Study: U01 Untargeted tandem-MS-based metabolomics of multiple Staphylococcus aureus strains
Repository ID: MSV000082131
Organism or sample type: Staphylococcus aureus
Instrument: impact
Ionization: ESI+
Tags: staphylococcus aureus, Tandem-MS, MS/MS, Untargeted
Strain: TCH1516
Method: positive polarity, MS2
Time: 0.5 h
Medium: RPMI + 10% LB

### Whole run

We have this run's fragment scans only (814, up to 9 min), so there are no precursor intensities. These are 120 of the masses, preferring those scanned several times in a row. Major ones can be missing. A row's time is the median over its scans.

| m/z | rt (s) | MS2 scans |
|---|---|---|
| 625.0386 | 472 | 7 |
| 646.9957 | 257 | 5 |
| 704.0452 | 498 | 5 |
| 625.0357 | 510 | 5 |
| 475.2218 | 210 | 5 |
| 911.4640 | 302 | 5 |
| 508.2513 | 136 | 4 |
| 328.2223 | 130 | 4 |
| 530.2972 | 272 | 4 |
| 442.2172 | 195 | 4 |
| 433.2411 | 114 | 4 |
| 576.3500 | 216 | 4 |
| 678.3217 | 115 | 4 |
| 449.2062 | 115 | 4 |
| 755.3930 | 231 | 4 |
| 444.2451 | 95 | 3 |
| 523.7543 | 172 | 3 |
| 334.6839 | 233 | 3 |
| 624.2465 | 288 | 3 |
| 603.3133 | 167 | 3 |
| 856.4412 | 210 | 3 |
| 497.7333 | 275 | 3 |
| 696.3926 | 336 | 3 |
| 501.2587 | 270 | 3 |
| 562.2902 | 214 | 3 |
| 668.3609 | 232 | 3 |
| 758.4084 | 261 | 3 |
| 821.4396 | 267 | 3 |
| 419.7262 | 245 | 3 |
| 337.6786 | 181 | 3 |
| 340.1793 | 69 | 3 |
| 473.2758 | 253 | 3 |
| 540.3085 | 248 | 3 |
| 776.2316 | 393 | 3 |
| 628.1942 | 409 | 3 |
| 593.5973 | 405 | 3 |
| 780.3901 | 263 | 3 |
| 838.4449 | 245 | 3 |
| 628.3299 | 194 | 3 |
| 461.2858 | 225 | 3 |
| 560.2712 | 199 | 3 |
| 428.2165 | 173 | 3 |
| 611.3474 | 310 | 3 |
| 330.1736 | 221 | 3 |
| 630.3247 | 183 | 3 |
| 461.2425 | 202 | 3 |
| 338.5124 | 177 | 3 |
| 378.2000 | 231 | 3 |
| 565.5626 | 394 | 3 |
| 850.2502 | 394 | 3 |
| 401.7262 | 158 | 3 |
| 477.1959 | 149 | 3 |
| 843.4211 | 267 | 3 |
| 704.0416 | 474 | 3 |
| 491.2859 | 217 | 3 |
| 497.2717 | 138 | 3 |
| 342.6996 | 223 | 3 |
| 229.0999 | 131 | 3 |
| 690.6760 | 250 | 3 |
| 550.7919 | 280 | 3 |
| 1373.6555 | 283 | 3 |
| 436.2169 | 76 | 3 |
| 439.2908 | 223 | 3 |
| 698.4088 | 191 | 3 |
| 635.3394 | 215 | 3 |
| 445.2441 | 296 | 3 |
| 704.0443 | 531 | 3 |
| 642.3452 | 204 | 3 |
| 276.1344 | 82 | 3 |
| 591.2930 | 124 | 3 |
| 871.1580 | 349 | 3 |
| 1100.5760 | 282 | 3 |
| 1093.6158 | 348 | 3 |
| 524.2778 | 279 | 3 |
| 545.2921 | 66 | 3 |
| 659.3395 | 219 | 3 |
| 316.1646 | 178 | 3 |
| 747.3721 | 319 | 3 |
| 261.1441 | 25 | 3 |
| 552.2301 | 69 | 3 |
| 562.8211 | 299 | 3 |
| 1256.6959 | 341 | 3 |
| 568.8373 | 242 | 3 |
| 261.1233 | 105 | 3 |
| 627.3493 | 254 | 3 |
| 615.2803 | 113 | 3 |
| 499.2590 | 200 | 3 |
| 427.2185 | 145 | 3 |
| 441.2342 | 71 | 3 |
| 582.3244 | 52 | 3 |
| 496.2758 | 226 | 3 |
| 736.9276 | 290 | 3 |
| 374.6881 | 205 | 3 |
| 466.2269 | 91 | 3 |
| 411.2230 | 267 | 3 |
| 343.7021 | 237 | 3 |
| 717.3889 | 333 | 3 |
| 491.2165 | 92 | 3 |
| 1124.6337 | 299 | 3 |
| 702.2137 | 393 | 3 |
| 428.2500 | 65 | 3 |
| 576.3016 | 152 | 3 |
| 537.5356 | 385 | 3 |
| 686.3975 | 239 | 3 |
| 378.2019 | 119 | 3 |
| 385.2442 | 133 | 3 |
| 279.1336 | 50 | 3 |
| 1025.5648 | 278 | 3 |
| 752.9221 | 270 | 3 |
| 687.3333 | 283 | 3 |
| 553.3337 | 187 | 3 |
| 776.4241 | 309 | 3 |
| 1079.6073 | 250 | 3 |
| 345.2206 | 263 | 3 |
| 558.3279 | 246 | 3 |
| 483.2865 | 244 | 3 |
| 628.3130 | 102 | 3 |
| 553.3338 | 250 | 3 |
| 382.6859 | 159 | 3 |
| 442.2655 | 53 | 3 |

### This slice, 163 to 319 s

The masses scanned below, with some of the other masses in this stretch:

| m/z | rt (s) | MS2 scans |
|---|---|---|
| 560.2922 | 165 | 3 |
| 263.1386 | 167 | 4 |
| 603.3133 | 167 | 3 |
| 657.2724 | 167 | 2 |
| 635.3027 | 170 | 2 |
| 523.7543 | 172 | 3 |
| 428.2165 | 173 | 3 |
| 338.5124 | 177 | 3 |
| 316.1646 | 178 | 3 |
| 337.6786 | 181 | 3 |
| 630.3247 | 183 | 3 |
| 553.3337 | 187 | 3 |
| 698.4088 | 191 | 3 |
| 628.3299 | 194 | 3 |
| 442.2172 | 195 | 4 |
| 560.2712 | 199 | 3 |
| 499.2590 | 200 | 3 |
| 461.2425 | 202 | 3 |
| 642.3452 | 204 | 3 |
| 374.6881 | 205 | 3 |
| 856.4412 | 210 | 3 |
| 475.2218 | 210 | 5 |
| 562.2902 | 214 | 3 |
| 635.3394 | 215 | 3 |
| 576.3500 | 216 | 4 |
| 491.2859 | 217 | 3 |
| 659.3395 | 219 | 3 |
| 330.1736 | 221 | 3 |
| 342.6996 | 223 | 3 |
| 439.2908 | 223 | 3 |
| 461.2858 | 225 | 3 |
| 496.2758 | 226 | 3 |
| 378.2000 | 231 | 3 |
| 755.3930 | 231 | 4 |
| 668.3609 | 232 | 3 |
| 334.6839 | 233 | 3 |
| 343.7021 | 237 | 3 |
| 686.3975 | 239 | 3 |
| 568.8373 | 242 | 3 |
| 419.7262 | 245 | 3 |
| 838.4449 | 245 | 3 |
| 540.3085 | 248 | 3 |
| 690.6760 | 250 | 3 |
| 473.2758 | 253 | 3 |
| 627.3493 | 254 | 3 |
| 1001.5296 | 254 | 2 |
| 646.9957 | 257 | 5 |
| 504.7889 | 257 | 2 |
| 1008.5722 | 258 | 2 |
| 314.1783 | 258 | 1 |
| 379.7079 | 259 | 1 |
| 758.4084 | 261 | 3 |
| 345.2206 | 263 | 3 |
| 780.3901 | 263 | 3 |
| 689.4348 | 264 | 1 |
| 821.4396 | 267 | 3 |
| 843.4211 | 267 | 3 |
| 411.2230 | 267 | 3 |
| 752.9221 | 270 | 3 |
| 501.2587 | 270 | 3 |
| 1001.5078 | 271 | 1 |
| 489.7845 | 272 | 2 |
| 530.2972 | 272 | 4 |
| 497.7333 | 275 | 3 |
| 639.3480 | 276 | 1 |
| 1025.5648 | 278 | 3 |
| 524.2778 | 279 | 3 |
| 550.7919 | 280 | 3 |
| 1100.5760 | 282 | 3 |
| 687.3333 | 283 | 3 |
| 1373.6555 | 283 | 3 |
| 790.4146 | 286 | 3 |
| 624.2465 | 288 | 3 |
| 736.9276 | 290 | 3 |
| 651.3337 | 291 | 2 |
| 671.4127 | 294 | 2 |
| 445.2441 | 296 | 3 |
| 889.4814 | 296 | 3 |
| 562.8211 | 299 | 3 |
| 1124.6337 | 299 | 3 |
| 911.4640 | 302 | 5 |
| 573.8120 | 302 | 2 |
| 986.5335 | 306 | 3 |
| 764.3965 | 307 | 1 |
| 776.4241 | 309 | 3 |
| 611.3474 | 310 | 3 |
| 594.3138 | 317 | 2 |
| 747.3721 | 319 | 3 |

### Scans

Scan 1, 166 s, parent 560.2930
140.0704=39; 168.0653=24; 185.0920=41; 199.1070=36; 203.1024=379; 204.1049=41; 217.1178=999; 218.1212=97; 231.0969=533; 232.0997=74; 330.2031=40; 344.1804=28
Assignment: C24H42N5O10+; most likely C24H41N5O10 as [M+H]+. No structure assigned. Confidence 0.99.
Annotated peaks:
  185.0920: C8H13N2O3+
  203.1024: C8H15N2O4+
  217.1178: C9H17N2O4+
  231.0969: C9H15N2O5+
Chance of each structure for C24H41N5O10 [M+H]+:
  CCC(C)C(NC(=O)C(CCC(=O)O)NC(=O)C(N)C(C)O)C(=O)N1CCCC1C(=O)NC(C(=O)O)C(C)O (in silico) (0.12)
  CC(C)CC(NC(=O)C(CCC(=O)O)NC(=O)C(N)C(C)O)C(=O)N1CCCC1C(=O)NC(C(=O)O)C(C)O (in silico) (0.07)
  something else (0.81)

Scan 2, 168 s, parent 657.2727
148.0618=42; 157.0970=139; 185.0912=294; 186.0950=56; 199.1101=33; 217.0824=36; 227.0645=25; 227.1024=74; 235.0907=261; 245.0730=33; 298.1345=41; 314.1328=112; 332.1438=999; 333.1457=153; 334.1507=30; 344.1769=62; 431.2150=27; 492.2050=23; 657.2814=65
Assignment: Ion formula C27H41N6O13+; adduct and structure open. Confidence 0.96. Likely class: Peptidomimetics.
Annotated peaks:
  148.0618: C6H6N5+
  157.0970: C7H13N2O2+
  185.0912: C8H13N2O3+
  314.1328: C13H20N3O6+

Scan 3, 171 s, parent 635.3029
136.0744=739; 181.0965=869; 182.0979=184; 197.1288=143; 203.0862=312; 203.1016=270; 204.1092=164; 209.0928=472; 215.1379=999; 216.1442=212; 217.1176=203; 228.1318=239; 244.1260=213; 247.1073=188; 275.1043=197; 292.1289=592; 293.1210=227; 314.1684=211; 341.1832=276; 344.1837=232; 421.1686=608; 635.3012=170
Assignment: C29H43N6O10+; most likely C29H42N6O10 as [M+H]+. No structure assigned. Confidence 0.92. Likely class: Carboxylic acids and derivatives.
Annotated peaks:
  136.0744: C8H10NO+
  181.0965: C9H13N2O2+
  197.1288: C10H17N2O2+
  215.1379: C10H19N2O3+
  228.1318: C10H18N3O3+
  247.1073: C13H15N2O3+
  314.1684: C14H24N3O5+
  341.1832: C20H25N2O3+
  635.3012: C29H43N6O10+ precursor
Chance of each structure for C29H42N6O10 [M+H]+:
  CC(C)C(NC(=O)C1CCCN1C(=O)C(CCC(=O)O)NC(=O)C(CCC(N)=O)NC(=O)C(N)Cc1ccc(O)cc1)C(=O)O (in silico) (0.21)
  something else (0.79)

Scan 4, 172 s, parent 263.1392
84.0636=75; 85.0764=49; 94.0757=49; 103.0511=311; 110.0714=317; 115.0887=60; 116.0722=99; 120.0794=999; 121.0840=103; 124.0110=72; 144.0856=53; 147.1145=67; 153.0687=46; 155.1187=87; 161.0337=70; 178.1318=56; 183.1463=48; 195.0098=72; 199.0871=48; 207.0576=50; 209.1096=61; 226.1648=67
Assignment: C14H19N2O3+; most likely C14H18N2O3 as [M+H]+. No structure assigned. Confidence 0.91.
Annotated peaks:
  85.0764: C4H9N2+
  120.0794: C8H10N+
  153.0687: C12H9+
  161.0337: C8H5N2O2+
  199.0871: C12H11N2O+

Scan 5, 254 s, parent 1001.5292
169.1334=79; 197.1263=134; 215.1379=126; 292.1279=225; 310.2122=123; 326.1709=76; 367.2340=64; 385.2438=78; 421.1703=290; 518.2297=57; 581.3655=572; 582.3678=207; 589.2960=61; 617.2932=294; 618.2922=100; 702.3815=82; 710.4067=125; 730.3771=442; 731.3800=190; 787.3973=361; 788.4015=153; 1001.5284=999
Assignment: C47H73N10O14+; most likely C47H72N10O14 as [M+H]+. No structure assigned. Confidence 0.85.
Annotated peaks:
  169.1334: C9H17N2O+
  215.1379: C10H19N2O3+
  1001.5284: C47H73N10O14+ precursor
Chance of each structure for C47H72N10O14 [M+H]+:
  CC(C)CC(NC(=O)C(NC(=O)C1CCCN1C(=O)C(CCC(=O)O)NC(=O)C(CCC(N)=O)NC(=O)C(N)Cc1ccc(O)cc1)C(C)C)C(=O)NCC(=O)N1CCCC1C(=O)NC(C(=O)O)C(C)C (0.43)
  something else (0.57)

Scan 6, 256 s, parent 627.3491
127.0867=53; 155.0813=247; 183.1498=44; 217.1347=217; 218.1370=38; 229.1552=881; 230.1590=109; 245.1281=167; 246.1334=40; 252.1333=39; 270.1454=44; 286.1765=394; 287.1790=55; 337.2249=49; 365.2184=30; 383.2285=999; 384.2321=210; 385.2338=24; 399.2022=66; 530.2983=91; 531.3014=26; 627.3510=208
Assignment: [M+H]+ of C32H46N6O7; probably Isoleucine, L-prolyl-phenylalanyl-prolylglycyl-prolyl-, CCC(C)C(NC(=O)C1CCCN1C(=O)CNC(=O)C1CCCN1C(=O)C(Cc1ccccc1)NC(=O)C1CCCN1)C(=O)O or a near isomer. Confidence 0.71.
Annotated peaks:
  127.0867: C6H11N2O+
  155.0813: C7H11N2O2+
  245.1281: C14H17N2O2+
  337.2249: C22H29N2O+
  399.2022: C21H27N4O4+
  627.3510: C32H47N6O7+ precursor

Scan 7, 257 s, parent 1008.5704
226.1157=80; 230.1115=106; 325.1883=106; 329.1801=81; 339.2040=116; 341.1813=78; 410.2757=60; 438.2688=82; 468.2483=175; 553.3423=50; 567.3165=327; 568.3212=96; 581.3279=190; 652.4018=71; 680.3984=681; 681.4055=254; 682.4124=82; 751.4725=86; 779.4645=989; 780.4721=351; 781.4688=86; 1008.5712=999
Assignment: [M+H]+ of C46H77N11O14; a weak lead is CCC(C)C(NC(=O)C(CCC(=O)O)NC(=O)C(CC(C)C)NC(=O)C(CCC(N)=O)NC(=O)C1CCCN1C(=O)C(N)C(C)C)C(=O)NC(C(=O)N1CCCC1C(=O)NC(CC(N)=O)C(=O)O)C(C)C or something close to it. Confidence 0.62.

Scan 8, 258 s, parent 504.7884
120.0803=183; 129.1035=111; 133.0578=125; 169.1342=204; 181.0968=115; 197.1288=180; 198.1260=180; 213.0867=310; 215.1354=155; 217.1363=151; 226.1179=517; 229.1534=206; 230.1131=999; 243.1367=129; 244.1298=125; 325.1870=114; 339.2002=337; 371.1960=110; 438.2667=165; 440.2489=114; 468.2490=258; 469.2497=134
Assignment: By mass alone: 120.0803 C8H10N+. Often a marker: 120.0803 (phenylalanine immonium); isomers are possible. Formula: undetermined. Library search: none.

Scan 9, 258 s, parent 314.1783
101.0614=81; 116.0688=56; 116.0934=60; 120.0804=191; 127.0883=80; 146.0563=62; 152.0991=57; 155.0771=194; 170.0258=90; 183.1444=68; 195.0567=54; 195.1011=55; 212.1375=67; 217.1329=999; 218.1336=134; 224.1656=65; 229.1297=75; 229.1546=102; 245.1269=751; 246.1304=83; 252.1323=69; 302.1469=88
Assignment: By mass alone: 120.0804 C8H10N+, 116.0688 C5H10NO2+. Often a marker: 120.0804 (phenylalanine immonium); isomers are possible. Formula: undetermined. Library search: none.

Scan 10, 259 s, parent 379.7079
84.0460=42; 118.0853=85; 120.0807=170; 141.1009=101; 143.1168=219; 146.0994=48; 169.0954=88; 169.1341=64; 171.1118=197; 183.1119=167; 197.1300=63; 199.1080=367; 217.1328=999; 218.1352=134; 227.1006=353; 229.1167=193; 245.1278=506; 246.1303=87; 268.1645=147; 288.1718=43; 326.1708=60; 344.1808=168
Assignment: By mass alone: 120.0807 C8H10N+, 118.0853 C5H12NO2+. Often a marker: 120.0807 (phenylalanine immonium); isomers are possible. Formula: undetermined. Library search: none.

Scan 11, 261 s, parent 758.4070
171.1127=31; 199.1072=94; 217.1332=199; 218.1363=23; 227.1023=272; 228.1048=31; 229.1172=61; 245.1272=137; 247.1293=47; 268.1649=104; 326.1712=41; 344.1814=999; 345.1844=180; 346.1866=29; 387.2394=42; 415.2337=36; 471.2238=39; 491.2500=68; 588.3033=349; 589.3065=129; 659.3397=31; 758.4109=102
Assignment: C37H56N7O10+; most likely C37H55N7O10 as [M+H]+. No structure assigned. Confidence 0.88.
Annotated peaks:
  199.1072: C9H15N2O3+
  217.1332: C13H17N2O+
  245.1272: C14H17N2O2+
  268.1649: C13H22N3O3+
  758.4109: C37H56N7O10+ precursor
Chance of each structure for C37H55N7O10 [M+H]+:
  CC(NC(=O)C(N)C(C)C)C(=O)N1CCCC1C(=O)NC(Cc1ccccc1)C(=O)N1CCCC1C(=O)NC(CCC(=O)O)C(=O)NC(C(=O)O)C(C)C (in silico) (0.22)
  something else (0.78)

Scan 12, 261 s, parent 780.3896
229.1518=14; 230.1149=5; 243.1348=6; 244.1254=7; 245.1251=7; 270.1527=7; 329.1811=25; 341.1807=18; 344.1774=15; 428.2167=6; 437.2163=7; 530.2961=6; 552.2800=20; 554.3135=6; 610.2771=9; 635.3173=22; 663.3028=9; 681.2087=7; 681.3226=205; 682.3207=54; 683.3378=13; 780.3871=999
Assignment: Elutes with scan 11, and together they fit one molecule, C37H55N7O10, as [M+H]+ there and [M+Na]+ here. So this ion is probably C37H55N7NaO10+.

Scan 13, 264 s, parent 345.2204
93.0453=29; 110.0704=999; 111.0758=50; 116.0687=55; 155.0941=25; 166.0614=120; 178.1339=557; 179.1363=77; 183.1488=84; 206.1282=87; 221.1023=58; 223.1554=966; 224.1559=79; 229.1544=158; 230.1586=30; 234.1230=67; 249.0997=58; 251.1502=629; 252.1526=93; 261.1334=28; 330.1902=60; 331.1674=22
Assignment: Probably not a sample metabolite as such: magnesium adduct ion, MgC13H34N2O5Na+. Confidence 0.51.

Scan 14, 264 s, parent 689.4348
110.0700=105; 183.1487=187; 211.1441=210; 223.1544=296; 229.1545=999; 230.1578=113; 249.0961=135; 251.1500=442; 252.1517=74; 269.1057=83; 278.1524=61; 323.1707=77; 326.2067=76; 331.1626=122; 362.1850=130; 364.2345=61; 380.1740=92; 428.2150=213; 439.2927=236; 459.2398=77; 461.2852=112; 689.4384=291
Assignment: [M+H]+ of C34H56N8O7; a weak lead is CC(C)CC(N)C(=O)NC(Cc1cnc[nH]1)C(=O)NC(CC(C)C)C(=O)N1CCCC1C(=O)NC(CC(C)C)C(=O)N1CCCC1C(=O)O or something close to it. Confidence 0.52. Likely class: Polypeptides.
Annotated peaks:
  110.0700: C5H8N3+
  183.1487: C10H19N2O+
  211.1441: C11H19N2O2+
  229.1545: C11H21N2O3+
  278.1524: C19H20NO+
  689.4384: C34H57N8O7+ precursor
Chance of each structure for C34H56N8O7 [M+H]+:
  CC(C)CC(N)C(=O)NC(Cc1cnc[nH]1)C(=O)NC(CC(C)C)C(=O)N1CCCC1C(=O)NC(CC(C)C)C(=O)N1CCCC1C(=O)O (0.07)
  CC(C)CC(NC(=O)C1CCCN1C(=O)C(CC(C)C)NC(=O)C1CCCN1C(=O)C(CC(C)C)NC(=O)C(N)Cc1cnc[nH]1)C(=O)O (0.04)
  something else (0.89)

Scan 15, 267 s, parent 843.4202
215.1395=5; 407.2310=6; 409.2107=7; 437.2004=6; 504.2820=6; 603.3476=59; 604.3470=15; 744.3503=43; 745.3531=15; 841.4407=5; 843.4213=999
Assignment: C38H60N8NaO12+; most likely C38H60N8O12 as [M+Na]+. No structure assigned. Another ion of the same compound would help confirm this. Confidence 0.86.

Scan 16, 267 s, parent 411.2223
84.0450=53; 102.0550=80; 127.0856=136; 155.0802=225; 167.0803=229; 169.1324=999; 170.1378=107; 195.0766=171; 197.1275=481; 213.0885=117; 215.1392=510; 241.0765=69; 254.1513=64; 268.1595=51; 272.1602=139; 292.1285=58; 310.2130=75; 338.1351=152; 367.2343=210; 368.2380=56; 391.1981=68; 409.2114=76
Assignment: [M+H]+ of C23H27FN4O2, probably Famitinib, CCN(CC)CCN1CCc2[nH]c(C=C3C(=O)Nc4ccc(F)cc43)c(C)c2C1=O. This scan alone may not settle the call. Confidence 0.72.
Annotated peaks:
  84.0450: C4H6NO+
  102.0550: C4H8NO2+
  127.0856: C6H11N2O+
  155.0802: C7H11N2O2+
  167.0803: C8H11N2O2+
  169.1324: C9H17N2O+
  197.1275: C10H17N2O2+
  241.0765: C14H10FN2O+
  310.2130: C21H28NO+
Chance of each structure for C23H27FN4O2 [M+H]+:
  Famitinib, CCN(CC)CCN1CCc2[nH]c(C=C3C(=O)Nc4ccc(F)cc43)c(C)c2C1=O (0.72)
  something else (0.28)

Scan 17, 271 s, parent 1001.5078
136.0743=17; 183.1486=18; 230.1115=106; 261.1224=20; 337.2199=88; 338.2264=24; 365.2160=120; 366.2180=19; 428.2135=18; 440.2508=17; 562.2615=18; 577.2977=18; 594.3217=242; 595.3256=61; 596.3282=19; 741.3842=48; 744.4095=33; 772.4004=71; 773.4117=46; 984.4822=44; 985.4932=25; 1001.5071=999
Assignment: [M+H]+ of C50H68N10O12; a weak lead is CCC(C)C(NC(=O)C1CCCN1C(=O)CNC(=O)C1CCCN1C(=O)C(Cc1ccccc1)NC(=O)C1CCCN1C(=O)C(N)Cc1ccc(O)cc1)C(=O)N1CCCC1C(=O)NC(CC(N)=O)C(=O)O or something close to it. Confidence 0.51.
Annotated peaks:
  136.0743: C8H10NO+
  183.1486: C10H19N2O+
  261.1224: C14H17N2O3+
  984.4822: C50H66N9O12+ (loss of NH3)
  1001.5071: C50H69N10O12+ precursor
Chance of each structure for C50H68N10O12 [M+H]+:
  CCC(C)C(NC(=O)C1CCCN1C(=O)CNC(=O)C1CCCN1C(=O)C(Cc1ccccc1)NC(=O)C1CCCN1C(=O)C(N)Cc1ccc(O)cc1)C(=O)N1CCCC1C(=O)NC(CC(N)=O)C(=O)O (0.38)
  something else (0.62)

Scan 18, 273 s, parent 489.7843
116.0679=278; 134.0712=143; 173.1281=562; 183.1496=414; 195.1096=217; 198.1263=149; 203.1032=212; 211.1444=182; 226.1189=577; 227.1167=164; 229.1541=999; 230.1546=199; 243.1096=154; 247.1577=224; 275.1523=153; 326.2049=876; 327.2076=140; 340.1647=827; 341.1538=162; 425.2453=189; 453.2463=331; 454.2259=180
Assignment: Formula: undetermined. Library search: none.

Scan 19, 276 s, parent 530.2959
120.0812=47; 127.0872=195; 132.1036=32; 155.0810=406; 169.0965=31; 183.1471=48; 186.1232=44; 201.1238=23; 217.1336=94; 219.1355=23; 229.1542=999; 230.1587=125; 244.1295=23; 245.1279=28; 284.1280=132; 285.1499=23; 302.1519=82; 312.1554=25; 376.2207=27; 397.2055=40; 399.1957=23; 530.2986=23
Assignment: [M+H]+ of C27H39N5O6; a weak lead is CCC(C)C(NC(=O)C1CCCN1C(=O)C(Cc1ccccc1)NC(=O)C1CCCN1C(=O)CN)C(=O)O or something close to it. Confidence 0.51.
Annotated peaks:
  120.0812: C8H10N+
  127.0872: C6H11N2O+
  155.0810: C7H11N2O2+
  183.1471: C10H19N2O+
  186.1232: C8H16N3O2+
  217.1336: C13H17N2O+
  229.1542: C11H21N2O3+
  284.1280: C17H18NO3+
  397.2055: C18H29N4O6+
  530.2986: C27H40N5O6+ precursor
Chance of each structure for C27H39N5O6 [M+H]+:
  CCC(C)C(NC(=O)C1CCCN1C(=O)C(Cc1ccccc1)NC(=O)C1CCCN1C(=O)CN)C(=O)O (0.29)
  CC(C)CC(NC(=O)C1CCCN1C(=O)C(Cc1ccccc1)NC(=O)C1CCCN1C(=O)CN)C(=O)O (0.17)
  something else (0.54)

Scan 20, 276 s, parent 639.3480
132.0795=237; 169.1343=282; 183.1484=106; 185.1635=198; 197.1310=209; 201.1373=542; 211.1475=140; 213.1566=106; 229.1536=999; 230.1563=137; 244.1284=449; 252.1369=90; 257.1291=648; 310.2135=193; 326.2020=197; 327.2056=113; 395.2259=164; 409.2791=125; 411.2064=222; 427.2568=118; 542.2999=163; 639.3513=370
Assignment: C33H47N6O7+; most likely C33H46N6O7 as [M+H]+. No structure assigned. Confidence 0.87.
Annotated peaks:
  132.0795: C9H10N+
  183.1484: C10H19N2O+
  185.1635: C10H21N2O+
  197.1310: C15H17+
  201.1373: C13H17N2+
  211.1475: C16H19+
  229.1536: C11H21N2O3+
  244.1284: C10H18N3O4+
  252.1369: C17H18NO+
  310.2135: C21H28NO+
  326.2020: C11H28N5O6+
  327.2056: C20H27N2O2+
  411.2064: C20H31N2O7+
  639.3513: C33H47N6O7+ precursor

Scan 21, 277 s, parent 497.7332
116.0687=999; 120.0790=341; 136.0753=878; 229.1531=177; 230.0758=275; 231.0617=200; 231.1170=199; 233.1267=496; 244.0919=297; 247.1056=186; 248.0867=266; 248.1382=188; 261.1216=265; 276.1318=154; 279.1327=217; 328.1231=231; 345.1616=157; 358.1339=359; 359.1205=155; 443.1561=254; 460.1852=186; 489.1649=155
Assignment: By mass alone: 116.0687 C5H10NO2+. Formula: undetermined. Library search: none.

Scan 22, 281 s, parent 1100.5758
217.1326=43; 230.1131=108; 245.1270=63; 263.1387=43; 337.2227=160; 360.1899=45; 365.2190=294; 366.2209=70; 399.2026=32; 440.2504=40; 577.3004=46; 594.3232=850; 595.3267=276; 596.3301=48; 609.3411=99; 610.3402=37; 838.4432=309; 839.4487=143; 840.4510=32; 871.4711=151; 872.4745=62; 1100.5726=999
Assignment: Ion formula C55H78N11O13+; adduct and structure open. Confidence 0.98.
Annotated peaks:
  217.1326: C13H17N2O+
  245.1270: C14H17N2O2+
  263.1387: C14H19N2O3+
  1100.5726: C55H78N11O13+ precursor

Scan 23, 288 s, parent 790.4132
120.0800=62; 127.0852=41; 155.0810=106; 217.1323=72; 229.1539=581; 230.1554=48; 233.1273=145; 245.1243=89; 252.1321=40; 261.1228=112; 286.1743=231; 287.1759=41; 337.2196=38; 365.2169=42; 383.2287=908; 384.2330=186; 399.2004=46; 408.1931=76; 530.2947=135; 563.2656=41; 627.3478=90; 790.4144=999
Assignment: [M+H]+ of C41H55N7O9; probably CCC(C)C(NC(=O)C1CCCN1C(=O)CNC(=O)C1CCCN1C(=O)C(Cc1ccccc1)NC(=O)C1CCCN1C(=O)C(N)Cc1ccc(O)cc1)C(=O)O or a near isomer. Confidence 0.71.
Annotated peaks:
  120.0800: C8H10N+
  127.0852: C6H11N2O+
  155.0810: C7H11N2O2+
  217.1323: C13H17N2O+
  229.1539: C11H21N2O3+
  233.1273: C13H17N2O2+
  252.1321: C12H18N3O3+
  261.1228: C14H17N2O3+
  563.2656: C27H39N4O9+
  790.4144: C41H56N7O9+ precursor

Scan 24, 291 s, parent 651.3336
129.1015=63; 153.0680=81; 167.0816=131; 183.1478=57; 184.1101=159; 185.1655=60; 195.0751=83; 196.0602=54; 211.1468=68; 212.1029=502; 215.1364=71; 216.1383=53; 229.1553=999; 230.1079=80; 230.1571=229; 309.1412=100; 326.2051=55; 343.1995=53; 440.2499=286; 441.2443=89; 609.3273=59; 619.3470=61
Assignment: C30H47N6O10+; most likely C30H46N6O10 as [M+H]+. No structure assigned. This scan alone may not settle the call. Confidence 0.91.
Annotated peaks:
  129.1015: C6H13N2O+
  153.0680: C12H9+
  167.0816: C8H11N2O2+
  183.1478: C10H19N2O+
  184.1101: C13H14N+
  195.0751: C9H11N2O3+
  211.1468: C16H19+
  216.1383: C14H18NO+
  326.2051: C16H28N3O4+
  343.1995: C20H27N2O3+

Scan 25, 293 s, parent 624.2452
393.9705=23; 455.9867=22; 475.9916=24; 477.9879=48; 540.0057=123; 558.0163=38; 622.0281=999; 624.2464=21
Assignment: Ion formula C29H39N5NaO7S+; adduct and structure open. Another ion of the same compound would help confirm this. Much of the strong signal is not assigned to this ion.

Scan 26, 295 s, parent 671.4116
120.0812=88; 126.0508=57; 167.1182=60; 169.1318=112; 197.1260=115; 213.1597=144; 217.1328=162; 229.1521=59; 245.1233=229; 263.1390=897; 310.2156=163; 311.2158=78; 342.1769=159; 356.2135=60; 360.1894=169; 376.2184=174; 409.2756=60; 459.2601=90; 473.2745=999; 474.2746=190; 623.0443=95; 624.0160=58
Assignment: C35H55N6O7+; most likely C35H54N6O7 as [M+H]+. No structure assigned. This scan alone may not settle the call. Confidence 0.90.
Annotated peaks:
  120.0812: C8H10N+
  167.1182: C9H15N2O+
  169.1318: C9H17N2O+
  213.1597: C11H21N2O2+
  217.1328: C13H17N2O+
  229.1521: C11H21N2O3+
  245.1233: C9H17N4O4+
  263.1390: C14H19N2O3+
  310.2156: C21H28NO+
  360.1894: C19H26N3O4+
  459.2601: C24H35N4O5+
  473.2745: C25H37N4O5+
Chance of each structure for C35H54N6O7 [M+H]+:
  CC(C)CC(NC(=O)C(Cc1ccccc1)NC(=O)C1CCCN1C(=O)C1CCCN1C(=O)C(NC(=O)C(N)C(C)C)C(C)C)C(=O)O (0.11)
  CC(C)CC(NC(=O)C1CCCN1C(=O)C(Cc1ccccc1)NC(=O)C1CCCN1C(=O)C(NC(=O)C(N)C(C)C)C(C)C)C(=O)O (in silico) (0.04)
  something else (0.85)

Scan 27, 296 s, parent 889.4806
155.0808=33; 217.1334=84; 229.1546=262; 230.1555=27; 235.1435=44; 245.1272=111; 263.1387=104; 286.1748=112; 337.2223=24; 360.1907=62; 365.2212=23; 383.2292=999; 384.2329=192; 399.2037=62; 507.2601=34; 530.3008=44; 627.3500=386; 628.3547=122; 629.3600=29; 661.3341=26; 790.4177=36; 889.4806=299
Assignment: [M+H]+ of C46H64N8O10; a weak lead is CCC(C)C(NC(=O)C1CCCN1C(=O)CNC(=O)C1CCCN1C(=O)C(Cc1ccccc1)NC(=O)C1CCCN1C(=O)C(Cc1ccc(O)cc1)NC(=O)C(N)C(C)C)C(=O)O or something close to it. Confidence 0.51.
Annotated peaks:
  217.1334: C13H17N2O+
  229.1546: C11H21N2O3+
  235.1435: C13H19N2O2+
  245.1272: C14H17N2O2+
  263.1387: C14H19N2O3+
  889.4806: C46H65N8O10+ precursor
Chance of each structure for C46H64N8O10 [M+H]+:
  CCC(C)C(NC(=O)C1CCCN1C(=O)CNC(=O)C1CCCN1C(=O)C(Cc1ccccc1)NC(=O)C1CCCN1C(=O)C(Cc1ccc(O)cc1)NC(=O)C(N)C(C)C)C(=O)O (0.38)
  something else (0.62)

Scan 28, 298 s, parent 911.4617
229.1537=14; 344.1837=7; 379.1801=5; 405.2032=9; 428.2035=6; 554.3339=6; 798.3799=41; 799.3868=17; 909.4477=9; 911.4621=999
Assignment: [M+Na]+ of C46H64N8O10; a weak lead is CCC(C)C(NC(=O)C1CCCN1C(=O)CNC(=O)C1CCCN1C(=O)C(Cc1ccccc1)NC(=O)C1CCCN1C(=O)C(Cc1ccc(O)cc1)NC(=O)C(N)C(C)C)C(=O)O or something close to it. Another ion of the same compound would help confirm this. Confidence 0.51.

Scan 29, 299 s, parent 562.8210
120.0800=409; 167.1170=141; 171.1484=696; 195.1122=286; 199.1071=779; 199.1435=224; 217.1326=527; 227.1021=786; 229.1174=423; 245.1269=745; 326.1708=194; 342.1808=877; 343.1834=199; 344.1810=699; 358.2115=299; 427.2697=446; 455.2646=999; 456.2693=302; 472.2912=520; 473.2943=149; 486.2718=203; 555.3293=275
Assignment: By mass alone: 120.0800 C8H10N+. Often a marker: 120.0800 (phenylalanine immonium); isomers are possible. Formula: undetermined. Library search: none.

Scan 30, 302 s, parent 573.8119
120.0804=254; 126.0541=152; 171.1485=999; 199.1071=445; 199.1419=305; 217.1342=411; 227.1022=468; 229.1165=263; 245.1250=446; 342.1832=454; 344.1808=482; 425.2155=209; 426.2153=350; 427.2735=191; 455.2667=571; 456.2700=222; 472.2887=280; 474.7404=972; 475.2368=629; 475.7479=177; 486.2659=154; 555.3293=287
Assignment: By mass alone: 120.0804 C8H10N+. Often a marker: 120.0804 (phenylalanine immonium); isomers are possible. Formula: undetermined. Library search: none.

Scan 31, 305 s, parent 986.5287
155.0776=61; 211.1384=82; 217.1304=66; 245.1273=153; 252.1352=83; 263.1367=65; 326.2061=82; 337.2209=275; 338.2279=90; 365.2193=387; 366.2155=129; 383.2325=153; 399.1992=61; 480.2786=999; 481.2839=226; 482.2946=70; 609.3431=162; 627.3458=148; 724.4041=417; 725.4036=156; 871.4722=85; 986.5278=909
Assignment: [M+H]+ of C51H71N9O11; a weak lead is CCC(C)C(NC(=O)C1CCCN1C(=O)CNC(=O)C1CCCN1C(=O)C(Cc1ccccc1)NC(=O)C1CCCN1C(=O)C(Cc1ccc(O)cc1)NC(=O)C(N)C(C)C)C(=O)N1CCCC1C(=O)O or something close to it. Confidence 0.51. Likely class: Carboxylic acids and derivatives.
Annotated peaks:
  245.1273: C14H17N2O2+
  986.5278: C51H72N9O11+ precursor

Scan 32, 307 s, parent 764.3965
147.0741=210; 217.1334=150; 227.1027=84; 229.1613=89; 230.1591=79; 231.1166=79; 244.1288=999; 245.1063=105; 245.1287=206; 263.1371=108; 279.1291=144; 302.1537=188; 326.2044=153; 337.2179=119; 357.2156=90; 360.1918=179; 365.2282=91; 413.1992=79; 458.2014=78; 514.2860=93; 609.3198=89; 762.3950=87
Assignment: Best ion formula, uncertain: C39H54N7O9+. Another ion of the same compound would help confirm this. Confidence 0.57.
Annotated peaks:
  217.1334: C13H17N2O+
  230.1591: C9H20N5O2+
  245.1287: C14H17N2O2+
  263.1371: C14H19N2O3+
  279.1291: C9H19N4O6+
  357.2156: C21H29N2O3+

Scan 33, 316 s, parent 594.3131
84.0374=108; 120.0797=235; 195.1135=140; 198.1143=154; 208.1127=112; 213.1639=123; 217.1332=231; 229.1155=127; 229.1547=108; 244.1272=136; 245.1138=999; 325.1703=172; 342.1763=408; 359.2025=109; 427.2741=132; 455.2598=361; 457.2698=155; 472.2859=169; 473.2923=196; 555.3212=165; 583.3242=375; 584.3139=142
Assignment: Formula: undetermined. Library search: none.

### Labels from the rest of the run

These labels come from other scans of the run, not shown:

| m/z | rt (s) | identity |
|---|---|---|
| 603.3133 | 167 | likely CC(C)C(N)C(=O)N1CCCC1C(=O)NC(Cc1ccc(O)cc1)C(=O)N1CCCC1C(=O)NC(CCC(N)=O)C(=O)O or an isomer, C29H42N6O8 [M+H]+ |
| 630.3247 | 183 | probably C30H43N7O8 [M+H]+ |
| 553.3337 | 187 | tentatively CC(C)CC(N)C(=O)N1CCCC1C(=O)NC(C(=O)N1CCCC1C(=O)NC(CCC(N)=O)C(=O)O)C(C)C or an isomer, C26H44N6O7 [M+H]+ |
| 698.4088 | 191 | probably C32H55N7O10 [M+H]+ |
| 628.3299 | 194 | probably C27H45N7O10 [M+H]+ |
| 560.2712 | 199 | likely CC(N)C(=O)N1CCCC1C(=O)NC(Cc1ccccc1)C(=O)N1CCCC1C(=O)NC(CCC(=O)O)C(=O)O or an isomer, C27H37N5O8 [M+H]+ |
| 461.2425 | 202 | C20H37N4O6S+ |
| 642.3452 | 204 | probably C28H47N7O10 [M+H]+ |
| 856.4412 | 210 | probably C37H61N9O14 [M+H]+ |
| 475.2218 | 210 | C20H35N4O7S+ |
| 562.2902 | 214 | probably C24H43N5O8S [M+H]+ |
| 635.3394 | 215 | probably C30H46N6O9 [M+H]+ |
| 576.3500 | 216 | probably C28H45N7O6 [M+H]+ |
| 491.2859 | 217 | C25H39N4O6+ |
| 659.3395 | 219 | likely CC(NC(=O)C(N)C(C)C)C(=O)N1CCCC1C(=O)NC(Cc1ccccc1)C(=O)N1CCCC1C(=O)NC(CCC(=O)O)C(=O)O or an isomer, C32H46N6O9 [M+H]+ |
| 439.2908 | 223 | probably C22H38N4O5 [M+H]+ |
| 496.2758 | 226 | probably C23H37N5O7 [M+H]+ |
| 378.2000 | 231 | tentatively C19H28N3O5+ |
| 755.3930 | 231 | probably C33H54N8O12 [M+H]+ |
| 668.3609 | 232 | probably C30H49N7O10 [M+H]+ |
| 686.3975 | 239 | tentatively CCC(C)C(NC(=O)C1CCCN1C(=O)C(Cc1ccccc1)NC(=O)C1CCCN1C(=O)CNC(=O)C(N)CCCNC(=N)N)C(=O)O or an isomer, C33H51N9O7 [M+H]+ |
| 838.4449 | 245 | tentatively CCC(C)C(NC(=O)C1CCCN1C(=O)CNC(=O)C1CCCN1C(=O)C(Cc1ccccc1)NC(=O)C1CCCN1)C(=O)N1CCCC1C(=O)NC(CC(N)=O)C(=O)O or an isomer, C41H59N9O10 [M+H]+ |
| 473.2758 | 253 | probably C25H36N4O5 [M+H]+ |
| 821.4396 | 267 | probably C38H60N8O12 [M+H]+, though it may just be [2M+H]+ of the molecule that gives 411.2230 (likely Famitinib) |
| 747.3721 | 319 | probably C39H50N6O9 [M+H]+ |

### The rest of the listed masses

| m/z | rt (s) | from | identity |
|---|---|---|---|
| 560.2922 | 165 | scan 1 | probably C24H41N5O10 [M+H]+ |
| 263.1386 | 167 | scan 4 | probably C14H18N2O3 [M+H]+ |
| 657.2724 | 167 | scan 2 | C27H41N6O13+ |
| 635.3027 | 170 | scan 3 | probably C29H42N6O10 [M+H]+ |
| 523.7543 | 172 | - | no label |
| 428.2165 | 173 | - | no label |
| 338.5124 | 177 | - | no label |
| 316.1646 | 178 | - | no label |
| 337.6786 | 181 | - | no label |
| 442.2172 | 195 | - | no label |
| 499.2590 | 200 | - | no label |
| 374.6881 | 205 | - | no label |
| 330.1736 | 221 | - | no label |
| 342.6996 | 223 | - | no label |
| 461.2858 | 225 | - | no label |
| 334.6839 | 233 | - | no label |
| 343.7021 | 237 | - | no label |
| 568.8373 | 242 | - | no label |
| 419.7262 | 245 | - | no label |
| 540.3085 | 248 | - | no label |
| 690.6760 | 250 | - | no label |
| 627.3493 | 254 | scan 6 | likely Isoleucine, L-prolyl-phenylalanyl-prolylglycyl-prolyl- or an isomer, C32H46N6O7 [M+H]+ |
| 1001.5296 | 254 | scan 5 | probably C47H72N10O14 [M+H]+ |
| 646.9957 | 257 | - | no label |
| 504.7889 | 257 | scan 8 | no label |
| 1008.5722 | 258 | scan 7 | tentatively CCC(C)C(NC(=O)C(CCC(=O)O)NC(=O)C(CC(C)C)NC(=O)C(CCC(N)=O)NC(=O)C1CCCN1C(=O)C(N)C(C)C)C(=O)NC(C(=O)N1CCCC1C(=O)NC(CC(N)=O)C(=O)O)C(C)C or an isomer, C46H77N11O14 [M+H]+ |
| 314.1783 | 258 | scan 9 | no label |
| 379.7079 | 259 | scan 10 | no label |
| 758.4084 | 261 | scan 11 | probably C37H55N7O10 [M+H]+ |
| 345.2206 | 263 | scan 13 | probably a magnesium adduct ion |
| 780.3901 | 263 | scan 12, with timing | probably [M+Na]+ of the molecule that gives 758.4084 (C37H55N7O10) |
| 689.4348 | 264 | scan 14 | tentatively CC(C)CC(N)C(=O)NC(Cc1cnc[nH]1)C(=O)NC(CC(C)C)C(=O)N1CCCC1C(=O)NC(CC(C)C)C(=O)N1CCCC1C(=O)O or an isomer, C34H56N8O7 [M+H]+ |
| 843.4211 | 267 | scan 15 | probably C38H60N8O12 [M+Na]+ |
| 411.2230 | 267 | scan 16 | likely Famitinib, C23H27FN4O2 [M+H]+ |
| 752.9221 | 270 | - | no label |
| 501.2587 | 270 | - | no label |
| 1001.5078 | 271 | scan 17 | tentatively CCC(C)C(NC(=O)C1CCCN1C(=O)CNC(=O)C1CCCN1C(=O)C(Cc1ccccc1)NC(=O)C1CCCN1C(=O)C(N)Cc1ccc(O)cc1)C(=O)N1CCCC1C(=O)NC(CC(N)=O)C(=O)O or an isomer, C50H68N10O12 [M+H]+ |
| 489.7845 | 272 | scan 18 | no label |
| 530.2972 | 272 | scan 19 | tentatively CCC(C)C(NC(=O)C1CCCN1C(=O)C(Cc1ccccc1)NC(=O)C1CCCN1C(=O)CN)C(=O)O or an isomer, C27H39N5O6 [M+H]+ |
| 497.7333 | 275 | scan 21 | no label |
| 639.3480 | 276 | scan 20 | probably C33H46N6O7 [M+H]+ |
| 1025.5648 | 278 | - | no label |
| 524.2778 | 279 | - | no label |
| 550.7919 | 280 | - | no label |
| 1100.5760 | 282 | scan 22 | C55H78N11O13+ |
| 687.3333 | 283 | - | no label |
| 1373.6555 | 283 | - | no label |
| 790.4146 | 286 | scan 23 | likely CCC(C)C(NC(=O)C1CCCN1C(=O)CNC(=O)C1CCCN1C(=O)C(Cc1ccccc1)NC(=O)C1CCCN1C(=O)C(N)Cc1ccc(O)cc1)C(=O)O or an isomer, C41H55N7O9 [M+H]+ |
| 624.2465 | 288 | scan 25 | probably C29H39N5NaO7S+ (the spectrum may be mixed) |
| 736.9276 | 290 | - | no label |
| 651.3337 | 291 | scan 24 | probably C30H46N6O10 [M+H]+ |
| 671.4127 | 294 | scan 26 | probably C35H54N6O7 [M+H]+ |
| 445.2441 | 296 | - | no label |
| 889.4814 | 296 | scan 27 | tentatively CCC(C)C(NC(=O)C1CCCN1C(=O)CNC(=O)C1CCCN1C(=O)C(Cc1ccccc1)NC(=O)C1CCCN1C(=O)C(Cc1ccc(O)cc1)NC(=O)C(N)C(C)C)C(=O)O or an isomer, C46H64N8O10 [M+H]+ |
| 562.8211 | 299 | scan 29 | no label |
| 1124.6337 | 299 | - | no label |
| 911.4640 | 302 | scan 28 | tentatively CCC(C)C(NC(=O)C1CCCN1C(=O)CNC(=O)C1CCCN1C(=O)C(Cc1ccccc1)NC(=O)C1CCCN1C(=O)C(Cc1ccc(O)cc1)NC(=O)C(N)C(C)C)C(=O)O or an isomer, C46H64N8O10 [M+Na]+ |
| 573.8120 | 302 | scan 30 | no label |
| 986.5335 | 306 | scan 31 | tentatively CCC(C)C(NC(=O)C1CCCN1C(=O)CNC(=O)C1CCCN1C(=O)C(Cc1ccccc1)NC(=O)C1CCCN1C(=O)C(Cc1ccc(O)cc1)NC(=O)C(N)C(C)C)C(=O)N1CCCC1C(=O)O or an isomer, C51H71N9O11 [M+H]+ |
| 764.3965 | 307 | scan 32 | tentatively C39H54N7O9+ |
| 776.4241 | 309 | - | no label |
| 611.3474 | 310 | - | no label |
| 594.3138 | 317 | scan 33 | no label |

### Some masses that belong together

- At 261 s, 2 masses probably come from one molecule, C37H55N7O10: 758.4084 [M+H]+ and 780.3901 [M+Na]+.